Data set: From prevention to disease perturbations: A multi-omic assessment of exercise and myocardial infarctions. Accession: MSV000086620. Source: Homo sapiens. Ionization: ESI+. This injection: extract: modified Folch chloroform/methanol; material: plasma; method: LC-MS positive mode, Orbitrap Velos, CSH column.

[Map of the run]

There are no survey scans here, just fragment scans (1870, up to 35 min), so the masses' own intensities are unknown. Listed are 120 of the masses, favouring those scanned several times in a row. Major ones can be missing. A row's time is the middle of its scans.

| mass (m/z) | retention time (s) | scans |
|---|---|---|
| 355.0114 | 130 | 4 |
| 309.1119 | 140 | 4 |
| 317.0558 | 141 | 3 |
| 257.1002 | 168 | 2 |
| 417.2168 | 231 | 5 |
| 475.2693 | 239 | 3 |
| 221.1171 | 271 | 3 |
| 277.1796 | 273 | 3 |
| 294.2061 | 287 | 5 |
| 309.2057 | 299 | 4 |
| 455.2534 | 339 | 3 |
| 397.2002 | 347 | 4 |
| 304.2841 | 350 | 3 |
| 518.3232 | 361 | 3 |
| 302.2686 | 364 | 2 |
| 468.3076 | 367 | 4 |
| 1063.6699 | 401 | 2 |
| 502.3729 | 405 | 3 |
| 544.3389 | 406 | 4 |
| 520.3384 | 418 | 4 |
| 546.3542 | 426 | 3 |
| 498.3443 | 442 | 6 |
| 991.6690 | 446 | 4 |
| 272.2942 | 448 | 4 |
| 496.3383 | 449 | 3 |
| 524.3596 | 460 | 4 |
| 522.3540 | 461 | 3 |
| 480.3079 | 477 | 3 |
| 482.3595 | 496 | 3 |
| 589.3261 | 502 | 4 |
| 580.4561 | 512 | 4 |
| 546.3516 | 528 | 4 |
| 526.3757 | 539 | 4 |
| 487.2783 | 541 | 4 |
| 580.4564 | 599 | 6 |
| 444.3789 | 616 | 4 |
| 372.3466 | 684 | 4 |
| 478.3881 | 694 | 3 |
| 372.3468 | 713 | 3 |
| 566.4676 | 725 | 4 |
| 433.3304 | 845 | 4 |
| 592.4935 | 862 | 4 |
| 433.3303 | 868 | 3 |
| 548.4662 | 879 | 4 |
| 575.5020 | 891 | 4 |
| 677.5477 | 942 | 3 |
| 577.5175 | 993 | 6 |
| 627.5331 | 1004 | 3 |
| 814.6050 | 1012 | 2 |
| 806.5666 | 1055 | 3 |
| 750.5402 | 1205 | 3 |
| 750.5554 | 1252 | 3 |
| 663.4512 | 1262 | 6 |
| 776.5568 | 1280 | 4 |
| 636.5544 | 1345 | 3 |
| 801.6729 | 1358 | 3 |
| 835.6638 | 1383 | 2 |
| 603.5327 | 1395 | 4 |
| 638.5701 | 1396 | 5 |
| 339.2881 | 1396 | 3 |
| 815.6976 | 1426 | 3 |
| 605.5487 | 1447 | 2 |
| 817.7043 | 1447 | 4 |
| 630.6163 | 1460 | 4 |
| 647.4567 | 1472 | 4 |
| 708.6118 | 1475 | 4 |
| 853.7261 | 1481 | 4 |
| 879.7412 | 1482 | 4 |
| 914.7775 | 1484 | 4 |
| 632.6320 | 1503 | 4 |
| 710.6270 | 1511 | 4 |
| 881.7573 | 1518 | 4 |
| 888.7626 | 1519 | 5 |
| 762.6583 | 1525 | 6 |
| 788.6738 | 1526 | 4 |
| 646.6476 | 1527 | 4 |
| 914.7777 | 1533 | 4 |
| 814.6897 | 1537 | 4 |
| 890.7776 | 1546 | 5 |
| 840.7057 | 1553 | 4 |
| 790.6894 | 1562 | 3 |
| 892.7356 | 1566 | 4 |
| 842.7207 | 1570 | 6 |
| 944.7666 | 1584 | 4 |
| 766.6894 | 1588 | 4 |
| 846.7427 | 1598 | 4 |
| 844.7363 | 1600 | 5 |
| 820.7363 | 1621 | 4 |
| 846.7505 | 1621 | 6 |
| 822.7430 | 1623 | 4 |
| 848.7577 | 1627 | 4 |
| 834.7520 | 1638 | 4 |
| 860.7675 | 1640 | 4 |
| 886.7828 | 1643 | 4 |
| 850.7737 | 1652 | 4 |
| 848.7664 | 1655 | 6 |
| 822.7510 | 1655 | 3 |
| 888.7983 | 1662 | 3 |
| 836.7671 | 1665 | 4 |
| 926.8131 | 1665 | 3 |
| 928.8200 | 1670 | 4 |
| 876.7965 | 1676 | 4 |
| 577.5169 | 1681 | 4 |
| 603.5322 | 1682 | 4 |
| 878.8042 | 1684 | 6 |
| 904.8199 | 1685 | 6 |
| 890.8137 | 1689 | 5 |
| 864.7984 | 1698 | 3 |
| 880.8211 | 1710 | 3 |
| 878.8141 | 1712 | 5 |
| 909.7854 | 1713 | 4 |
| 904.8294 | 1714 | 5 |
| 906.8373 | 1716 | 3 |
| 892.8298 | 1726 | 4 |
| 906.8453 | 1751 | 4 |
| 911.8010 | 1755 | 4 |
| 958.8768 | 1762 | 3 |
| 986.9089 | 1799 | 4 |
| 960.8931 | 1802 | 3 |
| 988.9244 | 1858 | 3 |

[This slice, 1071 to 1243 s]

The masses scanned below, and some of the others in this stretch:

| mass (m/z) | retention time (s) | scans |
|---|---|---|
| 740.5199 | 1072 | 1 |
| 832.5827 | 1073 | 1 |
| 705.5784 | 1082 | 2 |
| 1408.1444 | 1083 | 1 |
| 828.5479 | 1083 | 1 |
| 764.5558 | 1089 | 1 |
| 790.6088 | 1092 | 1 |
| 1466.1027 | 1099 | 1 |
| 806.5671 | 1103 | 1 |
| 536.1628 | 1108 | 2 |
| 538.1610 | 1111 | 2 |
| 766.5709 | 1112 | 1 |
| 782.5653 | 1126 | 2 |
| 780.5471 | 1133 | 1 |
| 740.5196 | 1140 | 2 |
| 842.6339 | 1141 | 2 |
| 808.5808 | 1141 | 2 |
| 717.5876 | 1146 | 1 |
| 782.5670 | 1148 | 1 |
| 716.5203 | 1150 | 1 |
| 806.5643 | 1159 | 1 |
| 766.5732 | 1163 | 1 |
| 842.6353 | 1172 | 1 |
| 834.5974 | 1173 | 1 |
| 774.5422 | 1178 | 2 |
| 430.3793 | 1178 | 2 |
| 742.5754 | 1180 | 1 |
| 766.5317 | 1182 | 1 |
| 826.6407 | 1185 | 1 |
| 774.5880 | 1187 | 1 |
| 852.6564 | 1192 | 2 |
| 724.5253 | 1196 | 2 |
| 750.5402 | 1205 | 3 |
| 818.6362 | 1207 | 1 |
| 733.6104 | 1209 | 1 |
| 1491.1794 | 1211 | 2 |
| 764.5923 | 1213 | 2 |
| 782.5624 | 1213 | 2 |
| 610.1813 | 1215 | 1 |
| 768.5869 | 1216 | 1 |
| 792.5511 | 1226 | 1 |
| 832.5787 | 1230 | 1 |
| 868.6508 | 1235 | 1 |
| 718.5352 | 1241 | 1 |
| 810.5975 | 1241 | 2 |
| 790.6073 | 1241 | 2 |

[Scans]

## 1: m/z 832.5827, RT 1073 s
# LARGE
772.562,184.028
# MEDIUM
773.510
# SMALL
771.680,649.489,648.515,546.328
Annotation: C48H83NO8P+; most likely C48H82NO8P as [M+H]+. No structure assigned. This scan alone may not settle the call. Estimated probability 0.74.
Annotated peaks:
m/z 773.510 C45H74O8P+ (loss of C3H9N)
m/z 772.562 C46H79NO6P+ (loss of C2H4O2)
m/z 648.515 C46H66NO+
m/z 184.028 C8H9O3P+•

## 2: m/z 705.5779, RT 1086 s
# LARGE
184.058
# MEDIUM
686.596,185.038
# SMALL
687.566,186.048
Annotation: Formula candidates: C40H82O7P+ 0.83. The first would be C40H81O7P as [M+H]+.

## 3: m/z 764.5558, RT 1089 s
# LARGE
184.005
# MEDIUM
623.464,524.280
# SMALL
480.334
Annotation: Tentative composition C44H79NO7P+. This scan alone may not settle the call. Much of the strong signal is not assigned to this ion.

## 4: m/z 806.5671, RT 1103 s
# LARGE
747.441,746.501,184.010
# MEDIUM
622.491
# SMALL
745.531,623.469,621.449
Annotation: Tentative composition C46H81NO8P+. This scan alone may not settle the call. Much of the strong signal is not assigned to this ion.

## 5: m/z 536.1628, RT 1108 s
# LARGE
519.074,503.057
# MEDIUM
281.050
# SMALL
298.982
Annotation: Reads as siloxane background ion. This scan alone may not settle the call. Estimated probability 0.93.

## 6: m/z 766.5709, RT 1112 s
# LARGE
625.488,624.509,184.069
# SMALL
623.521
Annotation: Tentative composition C44H81NO7P+. Much of the strong signal is not assigned to this ion.

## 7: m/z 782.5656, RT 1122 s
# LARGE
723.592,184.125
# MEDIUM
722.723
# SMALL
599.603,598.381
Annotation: A weak lead: PC 36:4, C44H80NO8P, [M+H]+. Estimated probability 0.61.

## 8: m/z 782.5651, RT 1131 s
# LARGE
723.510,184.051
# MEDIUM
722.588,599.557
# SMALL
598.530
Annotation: A weak lead: PC 34:1, C42H82NO8P, [M+Na]+. Estimated probability 0.68.

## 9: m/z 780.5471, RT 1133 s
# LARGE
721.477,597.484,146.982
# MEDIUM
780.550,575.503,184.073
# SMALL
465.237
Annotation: C42H80NNaO8P+; most likely C42H80NO8P as [M+Na]+. No structure assigned. Estimated probability 0.83. Class: Glycerophospholipids.
Annotated peaks:
m/z 780.550 precursor
m/z 721.477 C39H71NaO8P+ (loss of C3H9N)
m/z 146.982 C2H5NaO4P+

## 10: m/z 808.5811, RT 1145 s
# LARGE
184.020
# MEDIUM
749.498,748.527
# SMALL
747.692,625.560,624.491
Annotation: Tentative composition C44H84NNaO8P+.

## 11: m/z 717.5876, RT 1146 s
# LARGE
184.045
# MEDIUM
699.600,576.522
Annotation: Tentative composition C40H82N2O6P+. This scan alone may not settle the call.

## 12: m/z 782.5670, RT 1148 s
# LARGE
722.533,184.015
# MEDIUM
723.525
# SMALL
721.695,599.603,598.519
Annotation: Tentative composition C44H81NO8P+. This scan alone may not settle the call. Estimated probability 0.89.
Annotated peaks:
m/z 598.519 C39H68NO3+ (loss of C5H13O5P)
m/z 184.015 C7H7NO3P+

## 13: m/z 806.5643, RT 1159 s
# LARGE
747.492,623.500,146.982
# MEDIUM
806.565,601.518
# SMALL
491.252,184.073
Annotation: Likely the lipid PC 36:3 (C44H82NO8P, [M+Na]+). Estimated probability 0.84.
Annotated peaks:
m/z 806.565 precursor
m/z 747.492 C41H73NaO8P+ (loss of C3H9N)
m/z 146.982 C2H5NaO4P+

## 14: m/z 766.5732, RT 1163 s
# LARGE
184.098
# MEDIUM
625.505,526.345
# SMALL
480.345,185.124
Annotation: Tentative composition C44H81NO7P+. This scan alone may not settle the call.

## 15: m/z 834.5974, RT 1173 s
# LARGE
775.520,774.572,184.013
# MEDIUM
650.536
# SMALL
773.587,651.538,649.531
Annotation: Tentative composition C48H85NO8P+. This scan alone may not settle the call.

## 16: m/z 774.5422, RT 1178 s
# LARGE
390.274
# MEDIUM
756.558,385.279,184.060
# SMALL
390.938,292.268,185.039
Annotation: Tentative composition C45H77NO7P+. This scan alone may not settle the call.

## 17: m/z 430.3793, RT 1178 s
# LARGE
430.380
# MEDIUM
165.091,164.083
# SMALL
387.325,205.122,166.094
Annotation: Formula candidates: C25H53NO2P+ 0.09.

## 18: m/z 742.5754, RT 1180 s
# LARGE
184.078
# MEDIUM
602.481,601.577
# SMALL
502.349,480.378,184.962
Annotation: Tentative composition C42H81NO7P+. This scan alone may not settle the call. Much of the strong signal is not assigned to this ion.

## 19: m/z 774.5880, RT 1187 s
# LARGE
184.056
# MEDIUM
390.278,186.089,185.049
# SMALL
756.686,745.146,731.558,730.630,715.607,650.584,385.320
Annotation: Tentative composition C46H80NO8+. This scan alone may not settle the call.

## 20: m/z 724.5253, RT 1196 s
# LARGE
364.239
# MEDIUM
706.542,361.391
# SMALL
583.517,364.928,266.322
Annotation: Tentative composition C41H75NO7P+. Estimated probability 0.79. Class: Glycerophospholipids. This scan alone may not settle the call.

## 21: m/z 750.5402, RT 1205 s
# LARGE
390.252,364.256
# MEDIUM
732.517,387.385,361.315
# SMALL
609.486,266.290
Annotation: Tentative composition C43H77NO7P+. Estimated probability 0.81. Class: Glycerophospholipids. This scan alone may not settle the call.
Annotated peaks:
m/z 387.385 C27H49N+•

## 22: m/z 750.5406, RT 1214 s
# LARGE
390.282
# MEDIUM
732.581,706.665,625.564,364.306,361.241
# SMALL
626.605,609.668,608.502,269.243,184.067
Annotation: Tentative composition C43H77NO7P+.

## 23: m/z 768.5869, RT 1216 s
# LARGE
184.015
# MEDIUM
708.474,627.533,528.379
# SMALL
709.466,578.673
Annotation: Tentative composition C44H83NO7P+. Estimated probability 0.61.
Annotated peaks:
m/z 627.533 C41H71O4+
m/z 528.379 C29H55NO5P+
m/z 184.015 C7H7NO3P+

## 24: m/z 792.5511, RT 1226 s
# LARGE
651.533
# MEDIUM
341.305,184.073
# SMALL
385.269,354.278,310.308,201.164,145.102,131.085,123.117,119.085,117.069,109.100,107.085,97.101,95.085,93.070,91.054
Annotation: Ion formula C45H79NO8P+; adduct and structure open.

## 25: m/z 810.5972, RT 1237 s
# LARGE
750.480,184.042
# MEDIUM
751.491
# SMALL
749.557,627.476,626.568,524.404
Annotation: Tentative composition C46H85NO8P+. This scan alone may not settle the call.

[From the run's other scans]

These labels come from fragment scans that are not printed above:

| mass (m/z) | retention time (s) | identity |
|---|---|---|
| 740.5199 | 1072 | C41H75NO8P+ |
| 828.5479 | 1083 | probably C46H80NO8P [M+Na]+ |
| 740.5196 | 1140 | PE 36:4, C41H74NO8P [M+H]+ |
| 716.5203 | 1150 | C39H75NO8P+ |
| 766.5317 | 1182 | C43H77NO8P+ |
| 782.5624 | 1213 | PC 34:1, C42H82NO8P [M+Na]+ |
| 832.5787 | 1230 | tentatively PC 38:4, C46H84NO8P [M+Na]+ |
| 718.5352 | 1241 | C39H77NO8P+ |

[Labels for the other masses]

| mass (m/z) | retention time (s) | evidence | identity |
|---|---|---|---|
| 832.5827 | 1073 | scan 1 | probably C48H82NO8P [M+H]+ |
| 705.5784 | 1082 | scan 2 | not assigned |
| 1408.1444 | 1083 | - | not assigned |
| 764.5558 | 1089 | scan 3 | tentatively C44H79NO7P+ (the spectrum may be mixed) |
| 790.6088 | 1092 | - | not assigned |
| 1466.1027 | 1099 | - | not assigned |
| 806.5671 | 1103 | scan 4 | tentatively C46H81NO8P+ (the spectrum may be mixed) |
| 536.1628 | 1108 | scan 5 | probably a siloxane background ion |
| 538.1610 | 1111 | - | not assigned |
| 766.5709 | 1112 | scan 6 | tentatively C44H81NO7P+ (the spectrum may be mixed) |
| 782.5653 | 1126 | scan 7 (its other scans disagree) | tentatively PC 36:4, C44H80NO8P [M+H]+ |
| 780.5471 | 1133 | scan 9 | probably C42H80NO8P [M+Na]+ |
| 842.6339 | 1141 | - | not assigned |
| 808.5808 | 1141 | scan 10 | tentatively C44H84NNaO8P+ |
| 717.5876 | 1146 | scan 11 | tentatively C40H82N2O6P+ |
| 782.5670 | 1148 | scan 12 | tentatively C44H81NO8P+ |
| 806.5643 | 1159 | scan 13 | likely PC 36:3, C44H82NO8P [M+Na]+ |
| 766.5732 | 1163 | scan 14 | tentatively C44H81NO7P+ |
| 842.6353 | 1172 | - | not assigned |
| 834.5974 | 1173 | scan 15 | tentatively C48H85NO8P+ |
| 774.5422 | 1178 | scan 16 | tentatively C45H77NO7P+ |
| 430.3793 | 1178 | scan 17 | not assigned |
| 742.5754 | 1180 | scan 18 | tentatively C42H81NO7P+ (the spectrum may be mixed) |
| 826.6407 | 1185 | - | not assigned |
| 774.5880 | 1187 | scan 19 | tentatively C46H80NO8+ |
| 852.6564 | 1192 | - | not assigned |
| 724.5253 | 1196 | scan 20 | tentatively C41H75NO7P+ |
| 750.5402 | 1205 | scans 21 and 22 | tentatively C43H77NO7P+ |
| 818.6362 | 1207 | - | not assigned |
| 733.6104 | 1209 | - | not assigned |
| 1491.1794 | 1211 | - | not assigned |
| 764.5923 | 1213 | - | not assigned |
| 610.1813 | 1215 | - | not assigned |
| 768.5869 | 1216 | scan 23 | tentatively C44H83NO7P+ |
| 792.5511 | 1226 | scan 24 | probably C45H79NO8P+ |
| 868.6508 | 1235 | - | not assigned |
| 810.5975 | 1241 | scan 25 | tentatively C46H85NO8P+ |
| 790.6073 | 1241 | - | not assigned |